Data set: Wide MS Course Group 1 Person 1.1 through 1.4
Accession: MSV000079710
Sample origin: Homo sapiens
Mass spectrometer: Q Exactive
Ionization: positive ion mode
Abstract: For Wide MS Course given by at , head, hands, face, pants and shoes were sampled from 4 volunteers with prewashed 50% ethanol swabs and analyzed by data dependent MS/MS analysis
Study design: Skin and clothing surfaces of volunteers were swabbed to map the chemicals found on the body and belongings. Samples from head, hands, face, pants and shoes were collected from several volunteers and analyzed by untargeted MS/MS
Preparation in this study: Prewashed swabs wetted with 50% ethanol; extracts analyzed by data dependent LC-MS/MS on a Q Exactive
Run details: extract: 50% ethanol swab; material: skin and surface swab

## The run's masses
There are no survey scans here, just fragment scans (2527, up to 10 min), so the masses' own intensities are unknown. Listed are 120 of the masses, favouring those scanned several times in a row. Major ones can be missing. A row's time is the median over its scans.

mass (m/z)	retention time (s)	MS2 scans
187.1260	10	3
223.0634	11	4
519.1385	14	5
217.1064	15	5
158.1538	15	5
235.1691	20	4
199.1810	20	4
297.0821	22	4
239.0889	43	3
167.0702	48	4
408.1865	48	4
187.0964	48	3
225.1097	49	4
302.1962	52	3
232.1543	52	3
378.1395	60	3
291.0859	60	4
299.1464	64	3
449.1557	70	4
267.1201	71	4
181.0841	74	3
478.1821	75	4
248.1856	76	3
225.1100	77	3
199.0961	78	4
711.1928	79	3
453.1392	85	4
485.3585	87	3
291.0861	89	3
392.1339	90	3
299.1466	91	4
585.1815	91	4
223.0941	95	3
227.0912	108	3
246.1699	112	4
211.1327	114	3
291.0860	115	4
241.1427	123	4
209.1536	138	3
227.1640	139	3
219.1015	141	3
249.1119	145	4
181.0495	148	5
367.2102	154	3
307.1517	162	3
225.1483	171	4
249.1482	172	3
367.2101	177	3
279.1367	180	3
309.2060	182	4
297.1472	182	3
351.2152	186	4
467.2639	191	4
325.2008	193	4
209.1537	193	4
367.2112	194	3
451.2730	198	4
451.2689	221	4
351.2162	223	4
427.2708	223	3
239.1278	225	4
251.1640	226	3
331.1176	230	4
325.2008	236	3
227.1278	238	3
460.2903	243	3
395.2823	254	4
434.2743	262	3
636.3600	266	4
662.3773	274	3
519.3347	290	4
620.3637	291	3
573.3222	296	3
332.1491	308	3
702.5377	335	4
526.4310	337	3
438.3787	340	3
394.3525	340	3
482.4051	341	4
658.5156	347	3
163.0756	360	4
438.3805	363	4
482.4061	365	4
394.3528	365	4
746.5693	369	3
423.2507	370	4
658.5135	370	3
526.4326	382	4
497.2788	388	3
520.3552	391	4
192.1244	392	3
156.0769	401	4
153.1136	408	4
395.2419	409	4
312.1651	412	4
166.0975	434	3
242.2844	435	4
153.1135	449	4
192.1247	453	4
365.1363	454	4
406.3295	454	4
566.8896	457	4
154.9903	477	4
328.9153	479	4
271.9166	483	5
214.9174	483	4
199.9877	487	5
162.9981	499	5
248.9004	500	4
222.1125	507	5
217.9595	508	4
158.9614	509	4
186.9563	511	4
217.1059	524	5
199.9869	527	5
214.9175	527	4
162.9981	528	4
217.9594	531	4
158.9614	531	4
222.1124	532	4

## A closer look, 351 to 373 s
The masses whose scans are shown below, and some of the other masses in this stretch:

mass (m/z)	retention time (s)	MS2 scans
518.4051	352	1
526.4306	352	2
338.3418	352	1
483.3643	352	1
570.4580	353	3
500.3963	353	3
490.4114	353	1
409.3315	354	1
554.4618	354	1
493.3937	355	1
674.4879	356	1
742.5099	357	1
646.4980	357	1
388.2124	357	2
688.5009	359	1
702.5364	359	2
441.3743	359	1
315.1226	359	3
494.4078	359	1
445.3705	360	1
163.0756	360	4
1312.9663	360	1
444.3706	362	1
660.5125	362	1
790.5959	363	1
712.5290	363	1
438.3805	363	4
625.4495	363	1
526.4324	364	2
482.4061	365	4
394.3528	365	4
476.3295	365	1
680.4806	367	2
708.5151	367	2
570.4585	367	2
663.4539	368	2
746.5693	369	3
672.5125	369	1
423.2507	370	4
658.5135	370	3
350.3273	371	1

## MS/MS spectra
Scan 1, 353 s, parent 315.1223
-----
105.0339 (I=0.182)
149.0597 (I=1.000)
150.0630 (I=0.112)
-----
[M+H]+ of C18H18O5; probably Diethylene glycol dibenzoate, O=C(OCCOCCOC(=O)c1ccccc1)c1ccccc1 or a near isomer. (p = 0.89).
Structure candidates for C18H18O5 [M+H]+, most likely first: Diethylene glycol dibenzoate, O=C(OCCOCCOC(=O)c1ccccc1)c1ccccc1, p=42% | something else, p=58%
Peak formulas, by exact mass: 105.0339 C7H5O+ | 149.0597 C9H9O2+

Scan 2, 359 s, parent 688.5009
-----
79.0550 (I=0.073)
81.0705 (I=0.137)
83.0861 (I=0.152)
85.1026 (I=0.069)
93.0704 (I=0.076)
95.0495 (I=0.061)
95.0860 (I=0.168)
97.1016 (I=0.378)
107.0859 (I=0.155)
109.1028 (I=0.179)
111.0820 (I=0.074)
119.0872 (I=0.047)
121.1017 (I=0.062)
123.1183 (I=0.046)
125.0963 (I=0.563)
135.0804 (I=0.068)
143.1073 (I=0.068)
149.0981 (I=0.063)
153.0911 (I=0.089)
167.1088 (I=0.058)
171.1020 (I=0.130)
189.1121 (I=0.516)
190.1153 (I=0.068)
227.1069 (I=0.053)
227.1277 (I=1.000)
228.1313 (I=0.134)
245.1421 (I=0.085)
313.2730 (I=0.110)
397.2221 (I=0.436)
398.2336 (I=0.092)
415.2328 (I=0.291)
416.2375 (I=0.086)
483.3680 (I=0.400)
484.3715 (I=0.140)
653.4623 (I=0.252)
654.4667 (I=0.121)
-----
Ion formula probably C37H70NO10+.
Peak formulas, by exact mass: 79.0550 C6H7+ | 81.0705 C6H9+ | 83.0861 C6H11+ | 93.0704 C7H9+ | 95.0495 C6H7O+ | 95.0860 C7H11+ | 97.1016 C7H13+ | 107.0859 C8H11+ | 143.1073 C8H15O2+ | 171.1020 C9H15O3+ | 189.1121 C9H17O4+ | 227.1069 C15H15O2+ | 227.1277 C12H19O4+ | 313.2730 C19H37O3+ | 415.2328 C21H35O8+ | 483.3680 C28H51O6+ | 653.4623 C37H65O9+ (H2O + NH3 lost)

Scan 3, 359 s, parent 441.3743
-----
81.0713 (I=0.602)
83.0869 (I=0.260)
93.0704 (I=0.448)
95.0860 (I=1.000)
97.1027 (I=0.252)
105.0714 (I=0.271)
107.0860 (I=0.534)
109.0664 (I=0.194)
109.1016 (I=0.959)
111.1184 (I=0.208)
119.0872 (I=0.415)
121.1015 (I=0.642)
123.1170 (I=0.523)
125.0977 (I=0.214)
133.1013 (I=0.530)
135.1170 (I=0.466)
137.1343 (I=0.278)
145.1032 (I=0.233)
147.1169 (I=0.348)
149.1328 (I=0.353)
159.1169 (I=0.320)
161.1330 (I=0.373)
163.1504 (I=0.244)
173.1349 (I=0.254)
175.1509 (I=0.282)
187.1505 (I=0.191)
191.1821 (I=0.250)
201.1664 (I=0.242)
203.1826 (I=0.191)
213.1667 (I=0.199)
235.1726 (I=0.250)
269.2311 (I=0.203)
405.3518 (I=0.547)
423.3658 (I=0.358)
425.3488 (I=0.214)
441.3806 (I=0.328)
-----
Likely formula C30H48O2 ([M+H]+, ion C30H49O2+). (p = 0.81).
Structure candidates for C30H48O2 [M+H]+, most likely first: allobetulone, CC1(C)CCC23CCC4(C)C(CCC5C6(C)CCC(=O)C(C)(C)C6CCC54C)C2C1OC3, p=8% | Canophyllal, CC1C(=O)CCC2C1(C)CCC1C2(C)CCC2(C)C3CC(C)(C)CCC3(C=O)CCC12C, p=6% | something else, p=86%
Peak formulas, by exact mass: 93.0704 C7H9+ | 95.0860 C7H11+ | 107.0860 C8H11+ | 109.1016 C8H13+ | 123.1170 C9H15+ | 135.1170 C10H15+ | 147.1169 C11H15+ | 149.1328 C11H17+ | 159.1169 C12H15+ | 161.1330 C12H17+ | 405.3518 C30H45+ (2 H2O lost)

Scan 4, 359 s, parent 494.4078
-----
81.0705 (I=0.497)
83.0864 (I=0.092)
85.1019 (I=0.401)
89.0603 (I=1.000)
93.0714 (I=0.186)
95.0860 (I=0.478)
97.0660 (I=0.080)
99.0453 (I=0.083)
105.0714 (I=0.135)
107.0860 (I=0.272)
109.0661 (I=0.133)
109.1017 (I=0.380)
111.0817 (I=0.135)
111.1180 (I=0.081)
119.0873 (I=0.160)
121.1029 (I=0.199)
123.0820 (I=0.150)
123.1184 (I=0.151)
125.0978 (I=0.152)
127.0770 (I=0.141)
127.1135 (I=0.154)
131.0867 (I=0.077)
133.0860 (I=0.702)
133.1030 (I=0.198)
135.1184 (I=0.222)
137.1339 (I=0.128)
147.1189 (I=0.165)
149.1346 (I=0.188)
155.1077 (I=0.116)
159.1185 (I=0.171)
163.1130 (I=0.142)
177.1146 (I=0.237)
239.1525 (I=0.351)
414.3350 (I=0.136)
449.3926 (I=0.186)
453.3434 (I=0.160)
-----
Small ions: 109.1017 C8H13+, 107.0860 C8H11+, 95.0860 C7H11+, 89.0603 C4H9O2+, 85.1019 C6H13+, 81.0705 C6H9+. Possible markers: 89.0603 (polyethylene glycol unit). Formula: undetermined. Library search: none.

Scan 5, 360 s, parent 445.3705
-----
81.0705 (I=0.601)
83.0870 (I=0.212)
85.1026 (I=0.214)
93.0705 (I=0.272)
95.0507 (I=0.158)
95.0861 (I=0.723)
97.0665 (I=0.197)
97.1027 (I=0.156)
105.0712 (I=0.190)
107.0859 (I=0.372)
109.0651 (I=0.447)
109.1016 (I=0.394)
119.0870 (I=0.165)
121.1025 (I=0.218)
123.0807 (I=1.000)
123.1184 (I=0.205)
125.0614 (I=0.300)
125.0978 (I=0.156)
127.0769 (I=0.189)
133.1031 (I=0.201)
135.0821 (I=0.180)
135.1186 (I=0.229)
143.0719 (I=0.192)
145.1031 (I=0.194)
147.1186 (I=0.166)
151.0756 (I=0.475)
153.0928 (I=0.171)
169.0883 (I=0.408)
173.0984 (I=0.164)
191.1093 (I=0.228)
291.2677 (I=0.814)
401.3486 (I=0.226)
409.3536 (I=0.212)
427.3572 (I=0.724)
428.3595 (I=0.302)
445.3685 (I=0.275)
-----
Small ions: 151.0756 C9H11O2+, 109.1016 C8H13+, 109.0651 C7H9O+, 107.0859 C8H11+, 95.0861 C7H11+, 93.0705 C7H9+, 81.0705 C6H9+. Formula: undetermined. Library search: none.

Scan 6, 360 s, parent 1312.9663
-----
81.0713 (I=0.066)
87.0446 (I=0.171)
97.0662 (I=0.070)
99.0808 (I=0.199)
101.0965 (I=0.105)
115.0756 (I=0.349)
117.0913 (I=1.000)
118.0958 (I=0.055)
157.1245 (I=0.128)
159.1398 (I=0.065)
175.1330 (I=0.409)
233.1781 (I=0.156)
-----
Tentatively CC(O)COC(C)COC(C)COC(C)COC(C)COC(C)COC(C)COC(C)COC(C)COC(C)COC(C)COC(C)COC(C)COC(C)COC(C)COC(C)COC(C)COC(C)COC(C)COC(C)COC(C)COC(C)CO (C66H134O23, [M+NH4]+). (p = 0.63).
Structure candidates for C66H134O23 [M+NH4]+, most likely first: CC(O)COC(C)COC(C)COC(C)COC(C)COC(C)COC(C)COC(C)COC(C)COC(C)COC(C)COC(C)COC(C)COC(C)COC(C)COC(C)COC(C)COC(C)COC(C)COC(C)COC(C)COC(C)CO, p=63% | something else, p=37%
Peak formulas, by exact mass: 87.0446 C4H7O2+ | 99.0808 C6H11O+ | 101.0965 C6H13O+ | 115.0756 C6H11O2+ | 117.0913 C6H13O2+ | 175.1330 C9H19O3+ | 233.1781 C15H23NO+•

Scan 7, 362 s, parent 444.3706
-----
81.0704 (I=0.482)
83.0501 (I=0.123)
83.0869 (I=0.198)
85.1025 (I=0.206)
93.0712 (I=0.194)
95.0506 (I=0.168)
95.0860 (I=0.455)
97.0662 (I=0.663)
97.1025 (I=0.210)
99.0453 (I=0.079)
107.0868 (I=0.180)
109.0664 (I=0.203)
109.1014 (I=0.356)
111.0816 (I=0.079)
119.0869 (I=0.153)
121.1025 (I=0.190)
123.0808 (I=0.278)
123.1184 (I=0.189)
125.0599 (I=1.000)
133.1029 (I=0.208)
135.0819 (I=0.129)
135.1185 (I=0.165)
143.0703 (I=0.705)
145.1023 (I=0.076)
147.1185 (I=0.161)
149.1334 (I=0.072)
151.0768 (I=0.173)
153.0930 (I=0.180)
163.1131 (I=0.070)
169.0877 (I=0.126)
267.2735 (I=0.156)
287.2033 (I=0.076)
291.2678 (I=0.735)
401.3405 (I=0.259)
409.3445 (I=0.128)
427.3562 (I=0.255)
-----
Small ions: 143.0703 C7H11O3+, 125.0599 C7H9O2+, 109.1014 C8H13+, 95.0860 C7H11+, 81.0704 C6H9+. Formula: undetermined. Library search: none.

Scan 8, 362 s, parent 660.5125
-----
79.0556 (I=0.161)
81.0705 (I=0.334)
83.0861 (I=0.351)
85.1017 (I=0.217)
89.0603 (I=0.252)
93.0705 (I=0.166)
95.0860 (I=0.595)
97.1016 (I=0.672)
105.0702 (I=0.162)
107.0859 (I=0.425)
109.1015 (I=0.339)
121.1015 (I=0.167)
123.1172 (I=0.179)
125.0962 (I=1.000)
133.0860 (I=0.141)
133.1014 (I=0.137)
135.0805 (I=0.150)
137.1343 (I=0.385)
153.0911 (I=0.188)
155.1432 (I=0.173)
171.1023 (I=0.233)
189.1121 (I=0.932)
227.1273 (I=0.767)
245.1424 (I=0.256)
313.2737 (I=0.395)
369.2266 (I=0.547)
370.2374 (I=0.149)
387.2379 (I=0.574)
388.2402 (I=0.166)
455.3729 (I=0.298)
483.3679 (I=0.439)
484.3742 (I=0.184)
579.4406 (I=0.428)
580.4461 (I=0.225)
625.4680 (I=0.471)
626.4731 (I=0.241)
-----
Small ions: 171.1023 C9H15O3+, 155.1432 C10H19O+, 123.1172 C9H15+, 109.1015 C8H13+, 107.0859 C8H11+, 105.0702 C8H9+, 97.1016 C7H13+, 95.0860 C7H11+, 93.0705 C7H9+, 89.0603 C4H9O2+, 85.1017 C6H13+, 83.0861 C6H11+, 81.0705 C6H9+. Possible markers: 89.0603 (polyethylene glycol unit). Formula: undetermined. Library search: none.

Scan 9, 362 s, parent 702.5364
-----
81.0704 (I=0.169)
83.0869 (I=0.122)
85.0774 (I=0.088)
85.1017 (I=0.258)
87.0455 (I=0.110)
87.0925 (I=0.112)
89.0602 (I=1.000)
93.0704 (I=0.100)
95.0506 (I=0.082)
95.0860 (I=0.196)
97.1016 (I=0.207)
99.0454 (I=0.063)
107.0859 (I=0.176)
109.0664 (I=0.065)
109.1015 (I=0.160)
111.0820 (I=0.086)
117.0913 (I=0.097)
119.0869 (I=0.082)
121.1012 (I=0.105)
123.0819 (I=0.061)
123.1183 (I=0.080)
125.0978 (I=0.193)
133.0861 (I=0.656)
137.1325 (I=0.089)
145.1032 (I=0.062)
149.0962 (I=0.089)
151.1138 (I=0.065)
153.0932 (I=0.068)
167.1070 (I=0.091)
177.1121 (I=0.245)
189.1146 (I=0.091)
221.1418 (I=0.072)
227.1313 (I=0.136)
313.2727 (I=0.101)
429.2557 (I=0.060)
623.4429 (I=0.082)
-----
Ion formula probably C35H76NO12+. (p = 0.70).
Structure candidates for C35H72O12 [M+NH4]+, most likely first: CCCCCCCCCCCCCOCCOCCOCCOCCOCCOCCOCCOCCOCCOCCOCCO, p=15% | something else, p=85%
Peak formulas, by exact mass: 81.0704 C6H9+ | 85.1017 C6H13+ | 89.0602 C4H9O2+ | 93.0704 C7H9+ | 95.0860 C7H11+ | 97.1016 C7H13+ | 107.0859 C8H11+ | 109.1015 C8H13+ | 117.0913 C6H13O2+ | 137.1325 C10H17+ | 167.1070 C10H15O2+ | 177.1121 C8H17O4+ | 227.1313 C15H17NO+• | 313.2727 C19H37O3+

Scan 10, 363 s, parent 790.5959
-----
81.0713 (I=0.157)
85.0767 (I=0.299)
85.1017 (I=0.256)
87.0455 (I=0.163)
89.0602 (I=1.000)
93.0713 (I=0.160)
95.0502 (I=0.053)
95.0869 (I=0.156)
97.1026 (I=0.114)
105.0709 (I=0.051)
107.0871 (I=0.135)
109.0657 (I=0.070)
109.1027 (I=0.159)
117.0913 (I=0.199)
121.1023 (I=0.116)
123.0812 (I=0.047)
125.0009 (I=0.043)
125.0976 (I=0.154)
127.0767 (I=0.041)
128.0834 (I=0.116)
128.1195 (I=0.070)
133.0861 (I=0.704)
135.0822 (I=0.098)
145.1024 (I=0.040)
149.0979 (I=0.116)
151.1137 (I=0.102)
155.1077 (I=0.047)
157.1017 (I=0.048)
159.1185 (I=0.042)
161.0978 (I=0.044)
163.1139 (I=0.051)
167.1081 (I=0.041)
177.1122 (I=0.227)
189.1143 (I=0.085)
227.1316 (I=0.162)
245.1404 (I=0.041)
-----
Small ions: 117.0913 C6H13O2+, 89.0602 C4H9O2+, 85.1017 C6H13+, 85.0767 C4H9N2+. Possible markers: 89.0602 (polyethylene glycol unit). Formula: undetermined. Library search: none.

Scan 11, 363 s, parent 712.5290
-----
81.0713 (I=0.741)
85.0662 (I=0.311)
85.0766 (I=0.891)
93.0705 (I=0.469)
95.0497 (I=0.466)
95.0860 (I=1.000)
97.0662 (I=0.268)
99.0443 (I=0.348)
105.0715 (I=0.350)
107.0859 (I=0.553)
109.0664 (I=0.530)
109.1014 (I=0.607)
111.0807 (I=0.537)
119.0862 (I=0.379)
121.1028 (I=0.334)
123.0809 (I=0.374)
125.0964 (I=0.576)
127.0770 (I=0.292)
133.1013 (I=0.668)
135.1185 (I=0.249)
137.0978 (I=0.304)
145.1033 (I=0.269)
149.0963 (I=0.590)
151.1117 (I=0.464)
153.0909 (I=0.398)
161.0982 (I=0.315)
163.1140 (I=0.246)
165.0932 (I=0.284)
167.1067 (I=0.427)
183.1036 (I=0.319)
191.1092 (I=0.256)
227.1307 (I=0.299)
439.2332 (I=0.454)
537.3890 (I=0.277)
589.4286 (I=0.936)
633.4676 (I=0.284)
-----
Small ions: 151.1117 C10H15O+, 119.0862 C9H11+, 111.0807 C7H11O+, 109.1014 C8H13+, 107.0859 C8H11+, 99.0443 C5H7O2+, 95.0860 C7H11+, 95.0497 C6H7O+, 93.0705 C7H9+, 85.0766 C4H9N2+. Formula: undetermined. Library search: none.

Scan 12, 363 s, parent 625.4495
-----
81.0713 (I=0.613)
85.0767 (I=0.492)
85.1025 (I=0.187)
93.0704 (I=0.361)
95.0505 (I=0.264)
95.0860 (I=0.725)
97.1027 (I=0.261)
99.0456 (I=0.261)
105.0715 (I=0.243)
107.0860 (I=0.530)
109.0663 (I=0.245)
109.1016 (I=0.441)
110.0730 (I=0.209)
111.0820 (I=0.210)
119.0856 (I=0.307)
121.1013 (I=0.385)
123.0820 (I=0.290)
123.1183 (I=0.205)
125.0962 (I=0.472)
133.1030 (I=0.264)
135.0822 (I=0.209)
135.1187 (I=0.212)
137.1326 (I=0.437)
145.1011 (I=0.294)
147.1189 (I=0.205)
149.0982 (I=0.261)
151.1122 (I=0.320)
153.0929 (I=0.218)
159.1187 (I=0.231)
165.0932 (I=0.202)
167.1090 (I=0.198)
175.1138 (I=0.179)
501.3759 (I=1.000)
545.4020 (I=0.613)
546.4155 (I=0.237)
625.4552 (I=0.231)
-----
Small ions: 151.1122 C10H15O+, 145.1011 C11H13+, 137.1326 C10H17+, 119.0856 C9H11+, 109.1016 C8H13+, 107.0860 C8H11+, 95.0860 C7H11+, 93.0704 C7H9+, 85.0767 C4H9N2+. Formula: undetermined. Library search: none.

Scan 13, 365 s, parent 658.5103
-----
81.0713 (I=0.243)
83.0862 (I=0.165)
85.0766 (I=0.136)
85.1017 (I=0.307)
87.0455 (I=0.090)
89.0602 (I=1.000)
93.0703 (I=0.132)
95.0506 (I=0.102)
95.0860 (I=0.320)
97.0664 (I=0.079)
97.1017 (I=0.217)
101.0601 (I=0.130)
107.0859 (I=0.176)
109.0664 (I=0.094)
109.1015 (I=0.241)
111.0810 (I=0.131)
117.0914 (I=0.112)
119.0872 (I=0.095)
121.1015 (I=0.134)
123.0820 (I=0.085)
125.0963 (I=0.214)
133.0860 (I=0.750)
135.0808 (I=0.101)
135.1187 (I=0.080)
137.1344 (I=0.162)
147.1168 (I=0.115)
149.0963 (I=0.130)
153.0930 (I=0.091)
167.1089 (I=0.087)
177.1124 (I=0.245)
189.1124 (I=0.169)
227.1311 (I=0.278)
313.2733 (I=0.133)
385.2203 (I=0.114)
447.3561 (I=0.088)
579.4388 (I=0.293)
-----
Ion formula probably C33H72NO11+. (p = 0.75).
Peak formulas, by exact mass: 83.0862 C6H11+ | 85.1017 C6H13+ | 89.0602 C4H9O2+ | 93.0703 C7H9+ | 95.0860 C7H11+ | 97.1017 C7H13+ | 101.0601 C5H9O2+ | 107.0859 C8H11+ | 109.1015 C8H13+ | 111.0810 C7H11O+ | 117.0914 C6H13O2+ | 147.1168 C11H15+ | 177.1124 C8H17O4+ | 189.1124 C9H17O4+ | 227.1311 C15H17NO+• | 313.2733 C19H37O3+

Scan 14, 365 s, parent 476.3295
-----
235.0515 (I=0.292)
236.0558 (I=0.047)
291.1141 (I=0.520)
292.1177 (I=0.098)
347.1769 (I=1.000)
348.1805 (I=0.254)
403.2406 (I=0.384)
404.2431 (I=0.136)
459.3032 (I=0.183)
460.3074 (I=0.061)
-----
Tentatively bis(2,4-ditert-butylphenyl) hydrogen phosphite, CC(C)(C)c1ccc(OP(O)Oc2ccc(C(C)(C)C)cc2C(C)(C)C)c(C(C)(C)C)c1 (C28H43O3P, [M+NH4]+). (p = 0.58). Likely class: Benzene and substituted derivatives.
Structure candidates for C28H43O3P [M+NH4]+, most likely first: bis(2,4-ditert-butylphenyl) hydrogen phosphite, CC(C)(C)c1ccc(OP(O)Oc2ccc(C(C)(C)C)cc2C(C)(C)C)c(C(C)(C)C)c1, p=58% | something else, p=42%
Peak formulas, by exact mass: 235.0515 C12H12O3P+ | 291.1141 C16H20O3P+ | 347.1769 C20H28O3P+ | 403.2406 C24H36O3P+ (C4H11N lost) | 459.3032 C28H44O3P+ (NH3 lost)

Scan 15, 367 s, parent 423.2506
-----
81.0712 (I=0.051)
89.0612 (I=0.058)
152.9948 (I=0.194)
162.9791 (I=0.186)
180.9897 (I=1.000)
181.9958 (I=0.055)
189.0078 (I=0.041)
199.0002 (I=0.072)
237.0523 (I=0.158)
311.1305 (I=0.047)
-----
Ion formula probably C20H40O7P+. (p = 0.62).
Structure candidates for C20H39O7P [M+H]+, most likely first: dibutyl 2-dibutoxyphosphorylbutanedioate, CCCCOC(=O)CC(C(=O)OCCCC)P(=O)(OCCCC)OCCCC, p=36% | something else, p=64%
Peak formulas, by exact mass: 152.9948 C3H6O5P+ | 162.9791 C4H4O5P+ | 180.9897 C4H6O6P+ | 199.0002 C4H8O7P+ | 237.0523 C8H14O6P+

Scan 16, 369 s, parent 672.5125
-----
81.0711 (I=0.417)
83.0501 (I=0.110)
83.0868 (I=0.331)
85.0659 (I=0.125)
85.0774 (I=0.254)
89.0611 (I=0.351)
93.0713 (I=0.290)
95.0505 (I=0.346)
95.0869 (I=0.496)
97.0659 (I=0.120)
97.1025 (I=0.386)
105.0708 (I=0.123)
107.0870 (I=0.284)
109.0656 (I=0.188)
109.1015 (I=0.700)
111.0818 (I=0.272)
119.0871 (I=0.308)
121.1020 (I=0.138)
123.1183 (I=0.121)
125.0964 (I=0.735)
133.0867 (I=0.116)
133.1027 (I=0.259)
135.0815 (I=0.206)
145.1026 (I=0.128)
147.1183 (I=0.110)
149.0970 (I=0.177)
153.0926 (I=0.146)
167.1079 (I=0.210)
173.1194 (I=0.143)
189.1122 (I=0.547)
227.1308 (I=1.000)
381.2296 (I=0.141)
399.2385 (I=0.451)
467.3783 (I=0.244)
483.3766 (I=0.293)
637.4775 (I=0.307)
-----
Neutral losses: H2O + NH3 to 637.4775. Small ions: 109.1015 C8H13+. Formula: undetermined. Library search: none.

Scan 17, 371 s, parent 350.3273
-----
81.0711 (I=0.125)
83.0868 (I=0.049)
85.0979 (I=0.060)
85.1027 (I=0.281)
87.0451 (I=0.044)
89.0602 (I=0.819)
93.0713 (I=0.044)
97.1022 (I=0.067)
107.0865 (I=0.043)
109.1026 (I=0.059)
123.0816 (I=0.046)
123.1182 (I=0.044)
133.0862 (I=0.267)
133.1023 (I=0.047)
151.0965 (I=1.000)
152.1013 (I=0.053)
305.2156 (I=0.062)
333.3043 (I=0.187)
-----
Small ions: 151.0965 C6H15O4+, 89.0602 C4H9O2+. Possible markers: 89.0602 (polyethylene glycol unit). Formula: undetermined. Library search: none.

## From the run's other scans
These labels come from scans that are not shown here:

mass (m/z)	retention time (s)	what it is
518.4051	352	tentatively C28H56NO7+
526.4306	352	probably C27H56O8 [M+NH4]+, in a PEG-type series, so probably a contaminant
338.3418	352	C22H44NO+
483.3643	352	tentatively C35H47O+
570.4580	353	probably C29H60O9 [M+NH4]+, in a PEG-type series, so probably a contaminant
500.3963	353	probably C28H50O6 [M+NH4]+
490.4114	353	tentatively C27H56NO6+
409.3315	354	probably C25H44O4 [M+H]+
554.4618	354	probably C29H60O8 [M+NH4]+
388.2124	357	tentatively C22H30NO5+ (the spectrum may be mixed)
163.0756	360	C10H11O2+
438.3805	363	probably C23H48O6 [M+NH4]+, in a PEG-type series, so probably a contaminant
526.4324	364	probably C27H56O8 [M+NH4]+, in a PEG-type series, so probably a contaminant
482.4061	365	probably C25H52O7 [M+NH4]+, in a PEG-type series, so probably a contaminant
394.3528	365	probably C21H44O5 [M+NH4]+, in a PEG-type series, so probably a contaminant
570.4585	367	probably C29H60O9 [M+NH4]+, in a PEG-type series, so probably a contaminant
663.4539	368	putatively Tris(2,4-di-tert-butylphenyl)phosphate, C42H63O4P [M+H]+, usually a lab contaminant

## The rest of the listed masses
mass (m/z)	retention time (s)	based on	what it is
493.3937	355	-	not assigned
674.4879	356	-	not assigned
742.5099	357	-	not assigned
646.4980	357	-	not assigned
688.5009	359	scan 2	tentatively C37H70NO10+
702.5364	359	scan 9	tentatively C35H76NO12+
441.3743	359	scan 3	probably C30H48O2 [M+H]+
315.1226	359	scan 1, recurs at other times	likely Diethylene glycol dibenzoate or an isomer, C18H18O5 [M+H]+, usually a lab contaminant (perhaps background, or a peak's tail)
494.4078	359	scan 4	not assigned
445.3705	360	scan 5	not assigned
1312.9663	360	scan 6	tentatively CC(O)COC(C)COC(C)COC(C)COC(C)COC(C)COC(C)COC(C)COC(C)COC(C)COC(C)COC(C)COC(C)COC(C)COC(C)COC(C)COC(C)COC(C)COC(C)COC(C)COC(C)COC(C)CO, C66H134O23 [M+NH4]+, usually a lab contaminant
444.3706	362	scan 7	not assigned
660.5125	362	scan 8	not assigned
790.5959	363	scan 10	not assigned
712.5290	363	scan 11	not assigned
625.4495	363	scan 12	not assigned
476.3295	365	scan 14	tentatively bis(2,4-ditert-butylphenyl) hydrogen phosphite, C28H43O3P [M+NH4]+, usually a lab contaminant
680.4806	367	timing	probably [M+NH4]+ of the molecule that gives 663.4539 (putatively Tris(2,4-di-tert-butylphenyl)phosphate), usually a lab contaminant
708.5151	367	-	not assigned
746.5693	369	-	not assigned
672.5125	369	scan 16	not assigned
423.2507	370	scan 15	tentatively C20H40O7P+
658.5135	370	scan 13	tentatively C33H72NO11+, in a PEG-type series, so probably a contaminant
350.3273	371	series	likely a PEG-type polymer or detergent, in a series 44.026 Da apart in neutral mass

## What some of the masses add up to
- At 368 s, 2 masses probably come from one molecule, putatively Tris(2,4-di-tert-butylphenyl)phosphate (C42H63O4P), usually a lab contaminant: 663.4539 [M+H]+ and 680.4806 [M+NH4]+.